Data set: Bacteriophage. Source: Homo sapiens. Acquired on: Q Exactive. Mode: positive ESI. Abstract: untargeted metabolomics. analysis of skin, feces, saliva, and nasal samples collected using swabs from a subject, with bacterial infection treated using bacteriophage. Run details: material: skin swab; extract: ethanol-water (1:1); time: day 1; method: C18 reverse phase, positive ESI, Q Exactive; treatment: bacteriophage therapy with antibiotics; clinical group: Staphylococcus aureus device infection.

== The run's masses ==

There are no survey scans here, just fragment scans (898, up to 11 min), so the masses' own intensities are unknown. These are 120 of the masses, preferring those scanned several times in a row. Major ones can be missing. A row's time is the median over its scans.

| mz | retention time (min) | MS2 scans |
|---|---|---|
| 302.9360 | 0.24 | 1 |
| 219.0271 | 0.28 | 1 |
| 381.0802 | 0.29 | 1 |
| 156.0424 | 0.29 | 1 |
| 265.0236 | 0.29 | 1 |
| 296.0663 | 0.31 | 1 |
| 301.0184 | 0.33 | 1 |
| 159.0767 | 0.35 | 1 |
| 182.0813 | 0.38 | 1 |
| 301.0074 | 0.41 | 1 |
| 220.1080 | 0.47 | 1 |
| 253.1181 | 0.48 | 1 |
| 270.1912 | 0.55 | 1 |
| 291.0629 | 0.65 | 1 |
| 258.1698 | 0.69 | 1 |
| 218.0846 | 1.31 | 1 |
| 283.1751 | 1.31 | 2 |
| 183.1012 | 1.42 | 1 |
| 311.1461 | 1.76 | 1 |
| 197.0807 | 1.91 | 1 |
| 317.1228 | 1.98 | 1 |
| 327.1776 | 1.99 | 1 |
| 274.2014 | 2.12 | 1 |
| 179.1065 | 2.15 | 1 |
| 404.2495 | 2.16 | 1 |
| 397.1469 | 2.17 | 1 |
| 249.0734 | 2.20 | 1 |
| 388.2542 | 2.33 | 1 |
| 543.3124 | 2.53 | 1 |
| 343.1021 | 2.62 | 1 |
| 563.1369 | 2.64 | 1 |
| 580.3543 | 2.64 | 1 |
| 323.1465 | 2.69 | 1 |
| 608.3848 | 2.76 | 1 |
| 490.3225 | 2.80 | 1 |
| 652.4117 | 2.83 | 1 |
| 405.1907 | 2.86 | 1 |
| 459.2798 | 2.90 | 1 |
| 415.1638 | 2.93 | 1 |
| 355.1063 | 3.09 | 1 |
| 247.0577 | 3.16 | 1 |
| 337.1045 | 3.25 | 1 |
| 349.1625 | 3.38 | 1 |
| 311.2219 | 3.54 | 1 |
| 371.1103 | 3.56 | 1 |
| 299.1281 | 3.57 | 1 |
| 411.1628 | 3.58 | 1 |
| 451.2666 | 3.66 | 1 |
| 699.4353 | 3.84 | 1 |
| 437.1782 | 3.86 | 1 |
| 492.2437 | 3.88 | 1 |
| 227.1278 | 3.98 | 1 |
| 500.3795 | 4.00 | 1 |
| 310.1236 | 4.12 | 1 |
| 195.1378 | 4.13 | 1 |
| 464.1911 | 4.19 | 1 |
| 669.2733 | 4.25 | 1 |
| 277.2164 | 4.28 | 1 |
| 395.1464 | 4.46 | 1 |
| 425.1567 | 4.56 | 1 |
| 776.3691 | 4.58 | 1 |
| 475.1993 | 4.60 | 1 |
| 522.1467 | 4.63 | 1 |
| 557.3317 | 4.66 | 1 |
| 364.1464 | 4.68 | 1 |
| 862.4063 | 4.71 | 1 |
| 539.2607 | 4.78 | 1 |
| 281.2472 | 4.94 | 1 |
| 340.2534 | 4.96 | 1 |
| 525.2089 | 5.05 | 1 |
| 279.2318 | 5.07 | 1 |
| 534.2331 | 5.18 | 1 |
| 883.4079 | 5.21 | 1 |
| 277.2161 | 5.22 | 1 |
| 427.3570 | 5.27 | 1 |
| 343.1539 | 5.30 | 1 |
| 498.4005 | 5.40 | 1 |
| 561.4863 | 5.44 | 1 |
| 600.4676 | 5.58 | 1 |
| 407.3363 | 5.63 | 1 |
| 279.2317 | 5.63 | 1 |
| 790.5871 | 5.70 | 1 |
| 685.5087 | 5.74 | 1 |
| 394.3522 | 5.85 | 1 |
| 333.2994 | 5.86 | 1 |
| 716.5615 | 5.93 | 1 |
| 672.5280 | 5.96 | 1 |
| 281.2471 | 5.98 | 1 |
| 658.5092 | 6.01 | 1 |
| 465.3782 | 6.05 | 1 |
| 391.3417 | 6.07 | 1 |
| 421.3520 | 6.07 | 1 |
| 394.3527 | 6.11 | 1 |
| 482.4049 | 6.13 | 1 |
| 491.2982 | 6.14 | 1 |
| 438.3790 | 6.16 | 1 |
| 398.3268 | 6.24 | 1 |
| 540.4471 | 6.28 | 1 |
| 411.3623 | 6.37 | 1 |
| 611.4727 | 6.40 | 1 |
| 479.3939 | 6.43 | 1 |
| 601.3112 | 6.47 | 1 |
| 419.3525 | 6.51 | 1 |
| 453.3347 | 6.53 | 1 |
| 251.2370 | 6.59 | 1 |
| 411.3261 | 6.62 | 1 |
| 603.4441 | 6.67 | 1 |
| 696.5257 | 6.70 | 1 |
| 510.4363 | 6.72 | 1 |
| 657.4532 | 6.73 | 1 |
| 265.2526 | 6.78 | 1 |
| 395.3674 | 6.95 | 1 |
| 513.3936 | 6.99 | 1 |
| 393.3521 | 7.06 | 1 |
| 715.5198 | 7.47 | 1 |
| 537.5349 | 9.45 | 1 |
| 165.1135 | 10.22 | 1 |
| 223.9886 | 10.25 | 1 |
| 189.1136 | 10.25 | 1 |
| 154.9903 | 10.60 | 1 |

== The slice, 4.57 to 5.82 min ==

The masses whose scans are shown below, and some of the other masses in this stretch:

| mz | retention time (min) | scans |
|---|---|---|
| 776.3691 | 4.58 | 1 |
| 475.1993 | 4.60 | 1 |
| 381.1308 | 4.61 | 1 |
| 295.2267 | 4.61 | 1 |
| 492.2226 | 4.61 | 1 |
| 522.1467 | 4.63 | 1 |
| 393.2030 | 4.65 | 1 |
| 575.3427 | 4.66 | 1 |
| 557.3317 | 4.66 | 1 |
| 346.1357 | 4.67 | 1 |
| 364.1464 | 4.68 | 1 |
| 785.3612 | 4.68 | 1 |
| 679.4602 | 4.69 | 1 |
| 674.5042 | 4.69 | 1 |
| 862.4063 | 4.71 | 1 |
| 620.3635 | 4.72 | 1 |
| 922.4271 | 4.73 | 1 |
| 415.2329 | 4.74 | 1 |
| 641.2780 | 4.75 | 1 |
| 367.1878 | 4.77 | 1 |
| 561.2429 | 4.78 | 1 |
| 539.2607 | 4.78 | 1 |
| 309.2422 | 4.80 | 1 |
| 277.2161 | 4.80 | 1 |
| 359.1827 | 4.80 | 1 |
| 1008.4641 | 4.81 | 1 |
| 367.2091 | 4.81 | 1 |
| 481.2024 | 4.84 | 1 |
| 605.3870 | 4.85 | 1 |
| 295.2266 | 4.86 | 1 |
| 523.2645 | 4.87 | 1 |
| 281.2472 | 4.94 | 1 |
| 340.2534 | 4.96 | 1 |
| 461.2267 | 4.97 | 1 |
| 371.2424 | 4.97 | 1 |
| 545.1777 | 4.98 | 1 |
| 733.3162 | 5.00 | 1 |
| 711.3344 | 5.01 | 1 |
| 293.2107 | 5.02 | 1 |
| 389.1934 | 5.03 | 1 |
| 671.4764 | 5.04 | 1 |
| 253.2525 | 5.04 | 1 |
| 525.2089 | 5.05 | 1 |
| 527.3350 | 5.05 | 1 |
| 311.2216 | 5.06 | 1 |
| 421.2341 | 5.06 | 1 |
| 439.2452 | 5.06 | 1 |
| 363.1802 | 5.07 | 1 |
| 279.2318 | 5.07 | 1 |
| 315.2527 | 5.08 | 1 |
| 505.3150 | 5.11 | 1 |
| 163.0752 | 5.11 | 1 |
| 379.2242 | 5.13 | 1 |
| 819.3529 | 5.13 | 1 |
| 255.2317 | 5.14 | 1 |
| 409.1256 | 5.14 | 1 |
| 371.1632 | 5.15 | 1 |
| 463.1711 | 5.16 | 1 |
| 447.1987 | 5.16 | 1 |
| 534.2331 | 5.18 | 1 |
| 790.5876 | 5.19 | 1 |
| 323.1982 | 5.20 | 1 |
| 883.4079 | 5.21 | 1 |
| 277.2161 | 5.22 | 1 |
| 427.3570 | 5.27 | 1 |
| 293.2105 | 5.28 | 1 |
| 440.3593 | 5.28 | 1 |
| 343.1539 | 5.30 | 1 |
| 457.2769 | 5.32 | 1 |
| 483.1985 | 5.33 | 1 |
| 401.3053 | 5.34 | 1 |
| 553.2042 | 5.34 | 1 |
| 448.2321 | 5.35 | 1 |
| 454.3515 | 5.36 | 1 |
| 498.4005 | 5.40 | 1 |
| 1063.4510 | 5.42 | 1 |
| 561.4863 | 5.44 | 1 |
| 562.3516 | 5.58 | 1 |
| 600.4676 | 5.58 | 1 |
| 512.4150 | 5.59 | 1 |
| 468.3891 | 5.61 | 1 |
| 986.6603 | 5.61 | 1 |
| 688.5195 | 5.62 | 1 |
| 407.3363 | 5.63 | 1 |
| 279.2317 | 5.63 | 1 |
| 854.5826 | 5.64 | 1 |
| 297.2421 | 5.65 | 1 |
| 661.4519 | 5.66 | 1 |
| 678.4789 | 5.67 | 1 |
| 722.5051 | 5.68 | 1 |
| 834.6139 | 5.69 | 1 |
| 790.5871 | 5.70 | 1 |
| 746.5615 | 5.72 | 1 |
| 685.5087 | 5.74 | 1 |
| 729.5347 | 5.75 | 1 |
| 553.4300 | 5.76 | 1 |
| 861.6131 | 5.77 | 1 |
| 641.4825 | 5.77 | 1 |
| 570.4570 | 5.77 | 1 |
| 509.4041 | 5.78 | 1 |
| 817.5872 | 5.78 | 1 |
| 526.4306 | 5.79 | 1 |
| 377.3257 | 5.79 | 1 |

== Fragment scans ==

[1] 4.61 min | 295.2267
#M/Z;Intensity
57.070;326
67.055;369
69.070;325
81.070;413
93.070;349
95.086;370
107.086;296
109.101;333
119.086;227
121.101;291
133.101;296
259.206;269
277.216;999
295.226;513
Ion formula C18H31O3+; adduct and structure open.
Peak formulas, by exact mass: 57.070: C4H9+; 67.055: C5H7+; 69.070: C5H9+; 81.070: C6H9+; 93.070: C7H9+; 95.086: C7H11+; 107.086: C8H11+ (C10H20O3 lost); 109.101: C8H13+ (C10H18O3 lost); 119.086: C9H11+ (C9H20O3 lost); 121.101: C9H13+ (C9H18O3 lost); 133.101: C10H13+ (C8H18O3 lost); 259.206: C18H27O+ (2 H2O lost); 277.216: C18H29O2+ (H2O lost); 295.226: precursor

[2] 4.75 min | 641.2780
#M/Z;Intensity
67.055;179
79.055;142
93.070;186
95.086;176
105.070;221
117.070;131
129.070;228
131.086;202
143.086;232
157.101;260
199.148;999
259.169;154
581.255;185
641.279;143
Candidate ion formulas, none certain: C29H46NaO14+ 0.20. By mass alone: 157.101 C12H13+, 143.086 C11H11+, 131.086 C10H11+, 129.070 C10H9+, 117.070 C9H9+, 105.070 C8H9+, 95.086 C7H11+, 93.070 C7H9+, 79.055 C6H7+, 67.055 C5H7+.

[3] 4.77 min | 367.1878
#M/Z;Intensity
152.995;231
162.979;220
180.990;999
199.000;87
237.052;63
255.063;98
C16H32O7P+; most likely C16H31O7P as [M+H]+. No structure assigned. Class: Organic phosphonic acids and derivatives.
Peak formulas, by exact mass: 152.995: C3H6O5P+; 162.979: C4H4O5P+; 180.990: C4H6O6P+ (C12H26O lost); 199.000: C4H8O7P+ (C12H24 lost); 237.052: C8H14O6P+ (C8H18O lost); 255.063: C8H16O7P+ (C8H16 lost)
Possible structures for C16H31O7P [M+H]+ (probability): CCCCOC(=O)CC(C(=O)O)P(=O)(OCCCC)OCCCC (in silico) 0.07; CCCCOC(=O)CC(C(=O)OCCCC)P(=O)(OCC)OCC (in silico) 0.05; none of these 0.88

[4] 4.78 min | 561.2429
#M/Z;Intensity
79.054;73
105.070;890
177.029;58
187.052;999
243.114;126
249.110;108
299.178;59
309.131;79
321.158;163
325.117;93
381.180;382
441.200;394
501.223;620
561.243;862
Precursor loses C2H4O2 to 501.223, C6H12O6 to 381.180. By mass alone: 105.070 C8H9+, 79.054 C6H7+.

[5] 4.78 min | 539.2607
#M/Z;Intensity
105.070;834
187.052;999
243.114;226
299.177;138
Candidate ion formulas, none certain: C24H44O11P+ 0.35; C29H40NaO8+ 0.31. By mass alone: 105.070 C8H9+.

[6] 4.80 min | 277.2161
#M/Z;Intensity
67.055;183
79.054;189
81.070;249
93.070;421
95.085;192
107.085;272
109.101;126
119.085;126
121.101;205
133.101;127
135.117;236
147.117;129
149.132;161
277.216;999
Ion formula C18H29O2+; adduct and structure open.
Peak formulas, by exact mass: 67.055: C5H7+; 79.054: C6H7+ (C12H22O2 lost); 81.070: C6H9+ (C12H20O2 lost); 93.070: C7H9+ (C11H20O2 lost); 95.085: C7H11+ (C11H18O2 lost); 107.085: C8H11+ (C10H18O2 lost); 109.101: C8H13+ (C10H16O2 lost); 119.085: C9H11+ (C9H18O2 lost); 121.101: C9H13+ (C9H16O2 lost); 133.101: C10H13+ (C8H16O2 lost); 135.117: C10H15+ (C8H14O2 lost); 147.117: C11H15+ (C7H14O2 lost); 149.132: C11H17+ (C7H12O2 lost); 277.216: precursor

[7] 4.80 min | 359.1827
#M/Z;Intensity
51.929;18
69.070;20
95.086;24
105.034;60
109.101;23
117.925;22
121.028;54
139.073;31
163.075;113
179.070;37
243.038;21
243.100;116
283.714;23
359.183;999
Tentative composition C19H28NaO5+. This scan alone may not settle the call.
Peak formulas, by exact mass: 69.070: C5H9+; 95.086: C7H11+; 105.034: C7H5O+; 109.101: C8H13+; 121.028: C7H5O2+; 139.073: C6H12NaO2+; 163.075: C10H11O2+ (C9H17NaO3 lost); 179.070: C10H11O3+ (C9H17NaO2 lost); 243.100: C13H16NaO3+ (C6H12O2 lost); 359.183: precursor

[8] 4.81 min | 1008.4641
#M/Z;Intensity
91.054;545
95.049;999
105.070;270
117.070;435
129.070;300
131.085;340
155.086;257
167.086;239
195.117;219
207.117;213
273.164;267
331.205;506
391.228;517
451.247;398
By mass alone: 155.086 C12H11+, 131.085 C10H11+, 129.070 C10H9+, 117.070 C9H9+, 105.070 C8H9+, 95.049 C6H7O+, 91.054 C7H7+.

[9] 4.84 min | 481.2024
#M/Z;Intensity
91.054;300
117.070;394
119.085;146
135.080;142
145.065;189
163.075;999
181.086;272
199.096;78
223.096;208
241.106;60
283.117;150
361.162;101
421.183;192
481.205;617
By mass alone: 135.080 C9H11O+, 119.085 C9H11+, 117.070 C9H9+, 91.054 C7H7+.

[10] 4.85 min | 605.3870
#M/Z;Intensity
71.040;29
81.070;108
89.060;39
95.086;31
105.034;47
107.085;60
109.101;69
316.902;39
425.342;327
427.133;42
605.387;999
Candidate ion formulas, none certain: C38H54ClN2O2+ 0.42. By mass alone: 109.101 C8H13+, 107.085 C8H11+, 95.086 C7H11+, 81.070 C6H9+.

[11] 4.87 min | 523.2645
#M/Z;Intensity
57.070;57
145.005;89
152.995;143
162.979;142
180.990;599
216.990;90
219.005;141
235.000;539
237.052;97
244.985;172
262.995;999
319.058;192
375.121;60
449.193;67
Tentative composition C24H44O10P+.
Peak formulas, by exact mass: 57.070: C4H9+; 145.005: C5H6O3P+; 152.995: C3H6O5P+; 162.979: C4H4O5P+; 180.990: C4H6O6P+; 216.990: C7H6O6P+; 219.005: C7H8O6P+; 235.000: C7H8O7P+; 237.052: C8H14O6P+; 244.985: C8H6O7P+; 262.995: C8H8O8P+; 449.193: C20H34O9P+ (C4H10O lost)
Possible structures for C24H43O10P [M+H]+ (probability): CCCCOC(=O)CC(C(=O)OCCCC)P(=O)(O)C(CC(=O)OCCCC)C(=O)OCCCC (in silico) 0.22; none of these 0.78

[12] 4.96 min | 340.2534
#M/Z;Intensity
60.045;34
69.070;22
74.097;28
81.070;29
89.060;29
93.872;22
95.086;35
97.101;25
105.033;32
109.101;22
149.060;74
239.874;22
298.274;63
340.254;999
By mass alone: 109.101 C8H13+, 97.101 C7H13+, 95.086 C7H11+, 89.060 C4H9O2+, 81.070 C6H9+, 74.097 C4H12N+, 69.070 C5H9+, 60.045 C2H6NO+.

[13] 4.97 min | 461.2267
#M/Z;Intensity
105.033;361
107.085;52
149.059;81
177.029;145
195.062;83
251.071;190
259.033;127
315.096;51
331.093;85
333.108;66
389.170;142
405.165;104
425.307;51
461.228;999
Tentative composition C20H39NaO8P+. Another ion of the same compound would help confirm this.
Peak formulas, by exact mass: 105.033: C7H5O+; 107.085: C8H11+; 149.059: C9H9O2+; 177.029: C4H11NaO4P+; 195.062: C8H12NaO4+; 331.093: C12H21NaO7P+ (C8H18O lost); 333.108: C12H23NaO7P+ (C8H16O lost); 389.170: C16H31NaO7P+ (C4H8O lost); 405.165: C16H31NaO8P+ (C4H8 lost); 461.228: precursor

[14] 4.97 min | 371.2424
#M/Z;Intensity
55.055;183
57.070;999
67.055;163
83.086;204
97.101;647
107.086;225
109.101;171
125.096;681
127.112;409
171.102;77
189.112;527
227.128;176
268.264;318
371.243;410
Tentative composition C20H35O6+.
Peak formulas, by exact mass: 55.055: C4H7+; 57.070: C4H9+; 67.055: C5H7+; 83.086: C6H11+; 97.101: C7H13+; 107.086: C8H11+; 109.101: C8H13+; 125.096: C8H13O+; 127.112: C8H15O+; 171.102: C9H15O3+; 189.112: C9H17O4+ (C11H18O2 lost); 227.128: C12H19O4+ (C8H16O2 lost); 371.243: precursor

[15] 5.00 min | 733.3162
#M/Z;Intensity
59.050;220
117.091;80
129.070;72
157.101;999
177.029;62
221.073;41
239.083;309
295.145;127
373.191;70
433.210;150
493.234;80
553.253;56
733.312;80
By mass alone: 157.101 C12H13+, 129.070 C10H9+, 117.091 C6H13O2+, 59.050 C3H7O+.

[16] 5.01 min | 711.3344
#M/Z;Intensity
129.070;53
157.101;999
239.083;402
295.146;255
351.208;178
Candidate ion formulas, none certain: C32H56O15P+ 0.25; C37H52NaO12+ 0.16. By mass alone: 157.101 C12H13+, 129.070 C10H9+.

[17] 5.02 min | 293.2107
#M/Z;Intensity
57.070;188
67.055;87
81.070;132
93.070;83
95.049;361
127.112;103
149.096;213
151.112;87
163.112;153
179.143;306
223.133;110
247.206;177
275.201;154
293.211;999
Ion formula C18H29O3+; adduct and structure open.
Peak formulas, by exact mass: 57.070: C4H9+; 67.055: C5H7+; 81.070: C6H9+; 93.070: C7H9+; 95.049: C6H7O+ (C12H22O2 lost); 127.112: C8H15O+ (C10H14O2 lost); 149.096: C10H13O+ (C8H16O2 lost); 151.112: C10H15O+ (C8H14O2 lost); 163.112: C11H15O+ (C7H14O2 lost); 179.143: C12H19O+ (C6H10O2 lost); 223.133: C13H19O3+ (C5H10 lost); 247.206: C17H27O+ (CH2O2 lost); 275.201: C18H27O2+ (H2O lost); 293.211: precursor

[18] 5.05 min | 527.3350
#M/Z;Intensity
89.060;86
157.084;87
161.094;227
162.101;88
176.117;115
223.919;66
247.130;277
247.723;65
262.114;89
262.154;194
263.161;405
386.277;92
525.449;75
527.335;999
By mass alone: 89.060 C4H9O2+.

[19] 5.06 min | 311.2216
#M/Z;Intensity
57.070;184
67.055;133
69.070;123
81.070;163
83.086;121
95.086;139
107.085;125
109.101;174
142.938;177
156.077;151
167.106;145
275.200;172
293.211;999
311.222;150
Ion formula C18H31O4+; adduct and structure open.
Peak formulas, by exact mass: 57.070: C4H9+; 67.055: C5H7+; 69.070: C5H9+; 81.070: C6H9+; 83.086: C6H11+; 95.086: C7H11+; 107.085: C8H11+; 109.101: C8H13+; 167.106: C10H15O2+ (C8H16O2 lost); 275.200: C18H27O2+ (2 H2O lost); 293.211: C18H29O3+ (H2O lost); 311.222: precursor

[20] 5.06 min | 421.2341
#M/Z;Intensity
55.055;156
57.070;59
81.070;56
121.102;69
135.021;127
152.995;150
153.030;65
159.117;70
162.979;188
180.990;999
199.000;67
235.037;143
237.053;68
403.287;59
Tentative composition C20H38O7P+. Another ion of the same compound would help confirm this.
Peak formulas, by exact mass: 55.055: C4H7+; 57.070: C4H9+; 81.070: C6H9+; 121.102: C9H13+; 135.021: C4H8O3P+; 152.995: C3H6O5P+; 153.030: C4H10O4P+; 159.117: C12H15+; 162.979: C4H4O5P+; 180.990: C4H6O6P+; 199.000: C4H8O7P+; 235.037: C8H12O6P+ (C12H26O lost); 237.053: C8H14O6P+ (C12H24O lost)

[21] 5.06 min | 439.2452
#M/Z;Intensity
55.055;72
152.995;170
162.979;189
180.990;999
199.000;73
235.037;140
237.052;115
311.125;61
C20H40O8P+; most likely C20H39O8P as [M+H]+. No structure assigned.
Peak formulas, by exact mass: 55.055: C4H7+; 152.995: C3H6O5P+; 162.979: C4H4O5P+; 180.990: C4H6O6P+; 199.000: C4H8O7P+; 235.037: C8H12O6P+; 237.052: C8H14O6P+; 311.125: C12H24O7P+ (C8H16O lost)
Possible structures for C20H39O8P [M+H]+ (probability): CCCCOC(=O)C(CC(=O)OCCCCO)P(=O)(OCCCC)OCCCC (in silico) 0.12; CCCCOC(=O)C(CC(=O)OCC(O)CC)P(=O)(OCCCC)OCCCC (in silico) 0.03; none of these 0.85

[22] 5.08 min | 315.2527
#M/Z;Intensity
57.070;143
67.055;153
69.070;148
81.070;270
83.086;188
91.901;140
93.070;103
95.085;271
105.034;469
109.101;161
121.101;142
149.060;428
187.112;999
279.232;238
Ion formula C18H35O4+; adduct and structure open.
Peak formulas, by exact mass: 57.070: C4H9+; 67.055: C5H7+; 69.070: C5H9+; 81.070: C6H9+; 83.086: C6H11+; 93.070: C7H9+; 95.085: C7H11+; 105.034: C7H5O+; 109.101: C8H13+; 121.101: C9H13+; 279.232: C18H31O2+ (2 H2O lost)

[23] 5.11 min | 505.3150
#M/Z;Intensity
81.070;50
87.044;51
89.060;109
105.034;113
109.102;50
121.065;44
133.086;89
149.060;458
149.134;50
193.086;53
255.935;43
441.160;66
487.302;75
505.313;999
Tentative composition C27H46NaO7+. Another ion of the same compound would help confirm this.
Peak formulas, by exact mass: 81.070: C6H9+; 87.044: C4H7O2+; 105.034: C7H5O+; 109.102: C8H13+; 121.065: C8H9O+; 149.060: C9H9O2+; 193.086: C11H13O3+; 487.302: C27H44NaO6+ (H2O lost); 505.313: precursor

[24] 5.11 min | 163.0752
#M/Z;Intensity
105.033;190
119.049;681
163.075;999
Ion formula C10H11O2+; adduct and structure open.
Peak formulas, by exact mass: 105.033: C7H5O+ (C3H6O lost); 119.049: C8H7O+ (C2H4O lost); 163.075: precursor

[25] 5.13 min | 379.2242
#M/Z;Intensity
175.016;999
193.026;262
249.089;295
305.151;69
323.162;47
Candidate ion formulas, none certain: C18H36O6P+ 0.70; C23H32NaO3+ 0.13. The first would be C18H35O6P as [M+H]+. Assuming C18H36O6P+: assigned product ions: 323.162 C14H28O6P+, 305.151 C14H26O5P+, 249.089 C10H18O5P+, 193.026 C6H10O5P+, 175.016 C6H8O4P+.

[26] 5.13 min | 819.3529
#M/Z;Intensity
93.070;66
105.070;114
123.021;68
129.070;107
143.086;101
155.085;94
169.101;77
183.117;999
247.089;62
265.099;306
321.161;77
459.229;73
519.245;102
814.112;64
By mass alone: 169.101 C13H13+, 155.085 C12H11+, 143.086 C11H11+, 129.070 C10H9+, 105.070 C8H9+, 93.070 C7H9+.

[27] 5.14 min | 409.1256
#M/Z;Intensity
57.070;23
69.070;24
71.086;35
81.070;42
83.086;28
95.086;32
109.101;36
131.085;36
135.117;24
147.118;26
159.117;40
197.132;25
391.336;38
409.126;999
Tentative composition C21H22NaO7+.
Peak formulas, by exact mass: 57.070: C4H9+; 69.070: C5H9+; 71.086: C5H11+; 81.070: C6H9+; 83.086: C6H11+; 95.086: C7H11+; 109.101: C8H13+; 131.085: C10H11+; 135.117: C10H15+; 147.118: C11H15+; 159.117: C12H15+; 197.132: C15H17+; 409.126: precursor

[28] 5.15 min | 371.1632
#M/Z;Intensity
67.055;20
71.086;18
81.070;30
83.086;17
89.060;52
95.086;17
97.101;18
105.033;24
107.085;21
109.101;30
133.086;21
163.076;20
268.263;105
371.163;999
By mass alone: 133.086 C6H13O3+, 109.101 C8H13+, 107.085 C8H11+, 97.101 C7H13+, 95.086 C7H11+, 89.060 C4H9O2+, 83.086 C6H11+, 81.070 C6H9+, 71.086 C5H11+, 67.055 C5H7+.

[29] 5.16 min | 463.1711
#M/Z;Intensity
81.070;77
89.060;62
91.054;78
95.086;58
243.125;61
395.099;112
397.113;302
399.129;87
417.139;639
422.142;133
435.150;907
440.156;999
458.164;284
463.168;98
By mass alone: 95.086 C7H11+, 91.054 C7H7+, 89.060 C4H9O2+, 81.070 C6H9+.

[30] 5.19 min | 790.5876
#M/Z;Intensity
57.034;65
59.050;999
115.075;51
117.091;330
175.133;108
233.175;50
[M+NH4]+ of C39H80O14, probably CC(O)COC(C)COC(C)COC(C)COC(C)COC(C)COC(C)COC(C)COC(C)COC(C)COC(C)COC(C)COC(C)CO. Class: Organooxygen compounds.
Peak formulas, by exact mass: 57.034: C3H5O+; 59.050: C3H7O+; 115.075: C6H11O2+; 117.091: C6H13O2+; 175.133: C9H19O3+; 233.175: C12H25O4+
Possible structures for C39H80O14 [M+NH4]+ (probability): CC(O)COC(C)COC(C)COC(C)COC(C)COC(C)COC(C)COC(C)COC(C)COC(C)COC(C)COC(C)COC(C)CO 0.77; none of these 0.23

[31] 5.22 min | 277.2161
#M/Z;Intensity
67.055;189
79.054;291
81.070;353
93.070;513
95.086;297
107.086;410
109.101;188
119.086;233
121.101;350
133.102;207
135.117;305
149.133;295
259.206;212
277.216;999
Ion formula C18H29O2+; adduct and structure open.
Peak formulas, by exact mass: 67.055: C5H7+; 79.054: C6H7+ (C12H22O2 lost); 81.070: C6H9+ (C12H20O2 lost); 93.070: C7H9+ (C11H20O2 lost); 95.086: C7H11+ (C11H18O2 lost); 107.086: C8H11+ (C10H18O2 lost); 109.101: C8H13+ (C10H16O2 lost); 119.086: C9H11+ (C9H18O2 lost); 121.101: C9H13+ (C9H16O2 lost); 133.102: C10H13+ (C8H16O2 lost); 135.117: C10H15+ (C8H14O2 lost); 149.133: C11H17+ (C7H12O2 lost); 259.206: C18H27O+ (H2O lost); 277.216: precursor

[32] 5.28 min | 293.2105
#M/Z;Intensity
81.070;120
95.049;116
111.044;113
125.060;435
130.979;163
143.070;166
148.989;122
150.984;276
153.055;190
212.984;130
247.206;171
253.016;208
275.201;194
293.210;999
Tentative composition C18H29O3+. This scan alone may not settle the call.
Peak formulas, by exact mass: 81.070: C6H9+; 95.049: C6H7O+ (C12H22O2 lost); 111.044: C6H7O2+ (C12H22O lost); 125.060: C7H9O2+ (C11H20O lost); 143.070: C7H11O3+ (C11H18 lost); 153.055: C8H9O3+ (C10H20 lost); 247.206: C17H27O+ (CH2O2 lost); 275.201: C18H27O2+ (H2O lost); 293.210: precursor
Possible structures (probability): 10-OPDA, CCC=CCC1C=CC(=O)C1CCCCCCCC(=O)O as [M+H]+ 0.07; 8-(3-hydroxy-5-oxo-2-pent-2-enylcyclopentyl)octanoic acid, CCC=CCC1C(O)CC(=O)C1CCCCCCCC(=O)O as [M+H-H2O]+ 0.03; none of these 0.90

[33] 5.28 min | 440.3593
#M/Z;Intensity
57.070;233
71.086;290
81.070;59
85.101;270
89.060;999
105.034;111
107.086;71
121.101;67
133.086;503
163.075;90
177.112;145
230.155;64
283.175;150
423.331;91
Tentatively CCCCCCCCCCOCCOCCOCCOCCOCCOCCO or a related isomer (C22H46O7, [M+NH4]+). Class: Organooxygen compounds.
Peak formulas, by exact mass: 57.070: C4H9+; 71.086: C5H11+; 81.070: C6H9+; 85.101: C6H13+; 89.060: C4H9O2+; 105.034: C7H5O+; 107.086: C8H11+; 121.101: C9H13+; 133.086: C6H13O3+; 163.075: C10H11O2+; 177.112: C8H17O4+; 283.175: C12H27O7+ (C10H23N lost); 423.331: C22H47O7+ (NH3 lost)

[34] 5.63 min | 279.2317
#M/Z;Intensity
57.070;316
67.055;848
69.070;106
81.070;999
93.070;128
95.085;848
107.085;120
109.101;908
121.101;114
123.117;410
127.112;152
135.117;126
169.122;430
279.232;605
Ion formula C18H31O2+; adduct and structure open.
Peak formulas, by exact mass: 57.070: C4H9+; 67.055: C5H7+; 69.070: C5H9+; 81.070: C6H9+ (C12H22O2 lost); 93.070: C7H9+ (C11H22O2 lost); 95.085: C7H11+ (C11H20O2 lost); 107.085: C8H11+ (C10H20O2 lost); 109.101: C8H13+ (C10H18O2 lost); 121.101: C9H13+ (C9H18O2 lost); 123.117: C9H15+ (C9H16O2 lost); 127.112: C8H15O+ (C10H16O lost); 135.117: C10H15+ (C8H16O2 lost); 169.122: C10H17O2+ (C8H14 lost); 279.232: precursor

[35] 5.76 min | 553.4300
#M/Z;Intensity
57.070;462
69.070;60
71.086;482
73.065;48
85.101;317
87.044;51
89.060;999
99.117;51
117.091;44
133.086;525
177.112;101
Ion formula C29H61O9+; adduct and structure open.
Peak formulas, by exact mass: 57.070: C4H9+; 69.070: C5H9+; 71.086: C5H11+; 73.065: C4H9O+; 85.101: C6H13+; 87.044: C4H7O2+; 89.060: C4H9O2+; 99.117: C7H15+; 117.091: C6H13O2+; 133.086: C6H13O3+; 177.112: C8H17O4+

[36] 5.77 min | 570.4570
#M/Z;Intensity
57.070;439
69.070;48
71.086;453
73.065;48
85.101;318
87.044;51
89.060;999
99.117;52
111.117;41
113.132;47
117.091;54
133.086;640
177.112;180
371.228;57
Tentatively CCCCCCCCCCCCCOCCOCCOCCOCCOCCOCCOCCOCCO or a related isomer (C29H60O9, [M+NH4]+). Class: Organooxygen compounds.
Peak formulas, by exact mass: 57.070: C4H9+; 69.070: C5H9+; 71.086: C5H11+; 73.065: C4H9O+; 85.101: C6H13+; 87.044: C4H7O2+; 89.060: C4H9O2+; 99.117: C7H15+; 111.117: C8H15+; 113.132: C8H17+; 117.091: C6H13O2+; 133.086: C6H13O3+; 177.112: C8H17O4+; 371.228: C16H35O9+ (C13H29N lost)
Possible structures for C29H60O9 [M+NH4]+ (probability): CCCCCCCCCCCCCOCCOCCOCCOCCOCCOCCOCCOCCO 0.41; CC(C)CCCCCCCCCCOCCOCCOCCOCCOCCOCCOCCOCCO 0.10; none of these 0.49

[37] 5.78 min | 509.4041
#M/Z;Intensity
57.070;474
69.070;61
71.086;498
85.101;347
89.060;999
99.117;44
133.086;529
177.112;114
C27H57O8+; most likely C27H56O8 as [M+H]+. No structure assigned. Class: Organooxygen compounds.
Peak formulas, by exact mass: 57.070: C4H9+; 69.070: C5H9+; 71.086: C5H11+; 85.101: C6H13+; 99.117: C7H15+

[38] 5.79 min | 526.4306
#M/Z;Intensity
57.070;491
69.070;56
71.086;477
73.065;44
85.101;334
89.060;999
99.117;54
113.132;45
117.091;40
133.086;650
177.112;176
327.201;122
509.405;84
Elutes with scan 37, and together they fit one molecule, C27H56O8, as [M+H]+ there and [M+NH4]+ here. Tentatively CCCCCCCCCCCCCOCCOCCOCCOCCOCCOCCOCCO or a related isomer (C27H56O8, [M+NH4]+). Class: Organooxygen compounds.
Peak formulas, by exact mass: 57.070: C4H9+; 69.070: C5H9+; 71.086: C5H11+; 73.065: C4H9O+; 85.101: C6H13+; 99.117: C7H15+; 113.132: C8H17+; 117.091: C6H13O2+; 327.201: C14H31O8+ (C13H29N lost); 509.405: C27H57O8+ (NH3 lost)

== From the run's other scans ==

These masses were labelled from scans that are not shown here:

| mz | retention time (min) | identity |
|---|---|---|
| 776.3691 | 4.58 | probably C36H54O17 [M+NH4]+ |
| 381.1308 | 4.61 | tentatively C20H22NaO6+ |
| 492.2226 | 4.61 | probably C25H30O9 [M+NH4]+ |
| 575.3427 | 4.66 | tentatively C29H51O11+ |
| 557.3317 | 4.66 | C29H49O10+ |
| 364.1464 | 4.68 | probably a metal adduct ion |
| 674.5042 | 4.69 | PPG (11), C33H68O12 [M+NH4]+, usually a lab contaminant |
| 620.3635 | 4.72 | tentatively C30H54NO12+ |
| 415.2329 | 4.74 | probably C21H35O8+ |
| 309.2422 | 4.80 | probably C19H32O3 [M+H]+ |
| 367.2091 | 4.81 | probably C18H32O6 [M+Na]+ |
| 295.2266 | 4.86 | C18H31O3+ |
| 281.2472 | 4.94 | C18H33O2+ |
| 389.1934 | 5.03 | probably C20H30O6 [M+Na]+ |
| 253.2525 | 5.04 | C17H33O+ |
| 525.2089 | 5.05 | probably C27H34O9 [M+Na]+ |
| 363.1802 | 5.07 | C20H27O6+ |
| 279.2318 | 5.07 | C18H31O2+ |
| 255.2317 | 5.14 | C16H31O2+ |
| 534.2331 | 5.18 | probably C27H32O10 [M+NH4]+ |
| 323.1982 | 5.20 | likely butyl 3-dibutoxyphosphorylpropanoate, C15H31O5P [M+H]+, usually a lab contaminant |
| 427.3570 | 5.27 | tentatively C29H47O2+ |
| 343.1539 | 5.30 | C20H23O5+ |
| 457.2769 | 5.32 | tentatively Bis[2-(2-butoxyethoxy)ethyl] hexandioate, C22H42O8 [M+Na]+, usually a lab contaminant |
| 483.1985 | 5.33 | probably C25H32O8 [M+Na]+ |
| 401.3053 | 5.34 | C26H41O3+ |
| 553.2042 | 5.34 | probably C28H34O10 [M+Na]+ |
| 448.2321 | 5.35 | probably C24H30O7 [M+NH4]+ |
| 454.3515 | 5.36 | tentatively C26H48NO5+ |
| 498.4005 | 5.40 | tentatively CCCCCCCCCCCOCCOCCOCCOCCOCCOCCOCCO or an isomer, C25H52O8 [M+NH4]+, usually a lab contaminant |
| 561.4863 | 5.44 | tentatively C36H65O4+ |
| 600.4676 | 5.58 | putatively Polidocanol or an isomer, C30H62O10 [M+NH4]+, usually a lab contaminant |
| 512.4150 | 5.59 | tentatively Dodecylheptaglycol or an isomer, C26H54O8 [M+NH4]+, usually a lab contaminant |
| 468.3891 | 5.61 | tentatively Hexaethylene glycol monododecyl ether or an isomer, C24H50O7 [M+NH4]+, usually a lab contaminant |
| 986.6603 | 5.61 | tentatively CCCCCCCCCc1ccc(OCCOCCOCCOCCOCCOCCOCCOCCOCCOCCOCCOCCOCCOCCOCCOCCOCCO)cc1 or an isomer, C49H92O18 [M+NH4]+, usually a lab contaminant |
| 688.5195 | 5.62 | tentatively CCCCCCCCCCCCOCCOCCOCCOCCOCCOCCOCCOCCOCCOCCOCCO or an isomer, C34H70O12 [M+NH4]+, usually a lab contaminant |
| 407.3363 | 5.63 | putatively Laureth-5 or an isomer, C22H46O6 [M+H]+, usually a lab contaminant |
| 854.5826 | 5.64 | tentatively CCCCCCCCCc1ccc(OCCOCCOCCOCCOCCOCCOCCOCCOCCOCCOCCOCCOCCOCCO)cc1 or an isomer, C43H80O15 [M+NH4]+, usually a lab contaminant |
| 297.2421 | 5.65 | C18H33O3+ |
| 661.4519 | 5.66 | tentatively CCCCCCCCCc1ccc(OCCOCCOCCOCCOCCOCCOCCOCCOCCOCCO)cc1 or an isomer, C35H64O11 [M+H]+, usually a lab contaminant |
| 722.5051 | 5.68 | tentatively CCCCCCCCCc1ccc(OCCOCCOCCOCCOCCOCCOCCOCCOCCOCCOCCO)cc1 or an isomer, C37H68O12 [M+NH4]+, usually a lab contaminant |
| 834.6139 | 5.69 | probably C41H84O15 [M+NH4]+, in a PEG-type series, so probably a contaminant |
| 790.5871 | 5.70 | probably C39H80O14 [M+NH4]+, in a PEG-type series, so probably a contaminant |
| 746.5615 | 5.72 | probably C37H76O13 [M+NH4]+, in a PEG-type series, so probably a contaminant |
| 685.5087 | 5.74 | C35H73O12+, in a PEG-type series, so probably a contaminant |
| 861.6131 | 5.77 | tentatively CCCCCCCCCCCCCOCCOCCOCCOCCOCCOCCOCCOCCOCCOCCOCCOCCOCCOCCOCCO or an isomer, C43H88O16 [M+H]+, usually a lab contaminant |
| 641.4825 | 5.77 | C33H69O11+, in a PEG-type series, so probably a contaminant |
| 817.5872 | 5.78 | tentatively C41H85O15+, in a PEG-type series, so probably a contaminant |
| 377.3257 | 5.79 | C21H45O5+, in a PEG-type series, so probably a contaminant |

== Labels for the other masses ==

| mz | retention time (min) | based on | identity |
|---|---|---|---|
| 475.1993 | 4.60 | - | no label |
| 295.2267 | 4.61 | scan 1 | C18H31O3+ |
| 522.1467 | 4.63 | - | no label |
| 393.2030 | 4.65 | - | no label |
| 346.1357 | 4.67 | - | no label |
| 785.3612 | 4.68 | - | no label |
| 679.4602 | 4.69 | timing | probably [M+Na]+ of the molecule that gives 674.5042 (PPG (11)), usually a lab contaminant |
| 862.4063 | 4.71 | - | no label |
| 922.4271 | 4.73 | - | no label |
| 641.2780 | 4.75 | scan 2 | no label |
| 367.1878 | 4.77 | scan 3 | probably C16H31O7P [M+H]+ |
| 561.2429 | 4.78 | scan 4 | no label |
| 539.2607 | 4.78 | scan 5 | no label |
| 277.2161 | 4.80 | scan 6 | C18H29O2+ |
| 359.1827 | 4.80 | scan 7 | tentatively C19H28NaO5+ |
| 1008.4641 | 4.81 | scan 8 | no label |
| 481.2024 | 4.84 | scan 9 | no label |
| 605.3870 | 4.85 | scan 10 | no label |
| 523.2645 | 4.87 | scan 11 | tentatively C24H44O10P+ |
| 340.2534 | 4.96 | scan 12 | no label |
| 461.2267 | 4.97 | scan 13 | tentatively C20H39NaO8P+ |
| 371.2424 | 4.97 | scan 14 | tentatively C20H35O6+ |
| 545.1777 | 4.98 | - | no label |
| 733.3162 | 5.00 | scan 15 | no label |
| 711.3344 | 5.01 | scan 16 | no label |
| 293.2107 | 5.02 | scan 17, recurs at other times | C18H29O3+ (perhaps background, or a peak's tail) |
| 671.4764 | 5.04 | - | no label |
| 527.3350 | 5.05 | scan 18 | no label |
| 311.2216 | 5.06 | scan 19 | C18H31O4+ |
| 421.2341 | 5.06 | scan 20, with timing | probably [M+H-H2O]+ of the molecule that gives 439.2452 (C20H39O8P) |
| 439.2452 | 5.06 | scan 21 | probably C20H39O8P [M+H]+ |
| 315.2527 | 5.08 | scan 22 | C18H35O4+ |
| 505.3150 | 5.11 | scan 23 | tentatively C27H46NaO7+ |
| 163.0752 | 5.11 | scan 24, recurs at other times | C10H11O2+ (perhaps background, or a peak's tail) |
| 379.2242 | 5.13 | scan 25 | no label |
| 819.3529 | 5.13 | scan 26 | no label |
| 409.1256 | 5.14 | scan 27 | tentatively C21H22NaO7+ |
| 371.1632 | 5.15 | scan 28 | no label |
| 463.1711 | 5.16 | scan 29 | no label |
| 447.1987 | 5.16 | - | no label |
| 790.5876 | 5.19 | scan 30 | likely CC(O)COC(C)COC(C)COC(C)COC(C)COC(C)COC(C)COC(C)COC(C)COC(C)COC(C)COC(C)COC(C)CO, C39H80O14 [M+NH4]+, usually a lab contaminant |
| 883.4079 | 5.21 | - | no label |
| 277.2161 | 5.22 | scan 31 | C18H29O2+ |
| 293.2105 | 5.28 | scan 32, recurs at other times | tentatively C18H29O3+ (perhaps background, or a peak's tail) |
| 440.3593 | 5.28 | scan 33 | tentatively CCCCCCCCCCOCCOCCOCCOCCOCCOCCO or an isomer, C22H46O7 [M+NH4]+, usually a lab contaminant |
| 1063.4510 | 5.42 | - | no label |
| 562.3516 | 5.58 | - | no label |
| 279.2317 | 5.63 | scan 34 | C18H31O2+ |
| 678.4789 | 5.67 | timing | probably [M+NH4]+ of the molecule that gives 661.4519 (C35H64O11), usually a lab contaminant |
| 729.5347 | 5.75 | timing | probably [M+H]+ of the molecule that gives 746.5615 (C37H76O13), in a PEG-type series, so probably a contaminant |
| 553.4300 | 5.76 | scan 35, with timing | probably [M+H]+ of the molecule that gives 570.4570 (tentatively CCCCCCCCCCCCCOCCOCCOCCOCCOCCOCCOCCOCCO or an isomer), usually a lab contaminant |
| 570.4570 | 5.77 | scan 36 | tentatively CCCCCCCCCCCCCOCCOCCOCCOCCOCCOCCOCCOCCO or an isomer, C29H60O9 [M+NH4]+, usually a lab contaminant |
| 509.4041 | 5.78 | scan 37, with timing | probably [M+H]+ of the molecule that gives 526.4306 (tentatively CCCCCCCCCCCCCOCCOCCOCCOCCOCCOCCOCCO or an isomer), usually a lab contaminant |
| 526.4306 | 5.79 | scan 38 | tentatively CCCCCCCCCCCCCOCCOCCOCCOCCOCCOCCOCCO or an isomer, C27H56O8 [M+NH4]+, usually a lab contaminant |

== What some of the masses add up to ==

- At 4.69 min, 2 masses probably come from one molecule, PPG (11) (C33H68O12), usually a lab contaminant: 674.5042 [M+NH4]+ and 679.4602 [M+Na]+.
- At 5.06 min, 2 masses probably come from one molecule, C20H39O8P: 439.2452 [M+H]+ and 421.2341 [M+H-H2O]+.
- At 5.66 min, 2 masses probably come from one molecule, tentatively CCCCCCCCCc1ccc(OCCOCCOCCOCCOCCOCCOCCOCCOCCOCCO)cc1 or an isomer (C35H64O11), usually a lab contaminant: 661.4519 [M+H]+ and 678.4789 [M+NH4]+.
- At 5.72 min, 2 masses probably come from one molecule, C37H76O13, in a PEG-type series, so probably a contaminant: 746.5615 [M+NH4]+ and 729.5347 [M+H]+.
- At 5.77 min, 2 masses probably come from one molecule, tentatively CCCCCCCCCCCCCOCCOCCOCCOCCOCCOCCOCCOCCO or an isomer (C29H60O9), usually a lab contaminant: 570.4570 [M+NH4]+ and 553.4300 [M+H]+.
- At 5.79 min, 2 masses probably come from one molecule, tentatively CCCCCCCCCCCCCOCCOCCOCCOCCOCCOCCOCCO or an isomer (C27H56O8), usually a lab contaminant: 526.4306 [M+NH4]+ and 509.4041 [M+H]+.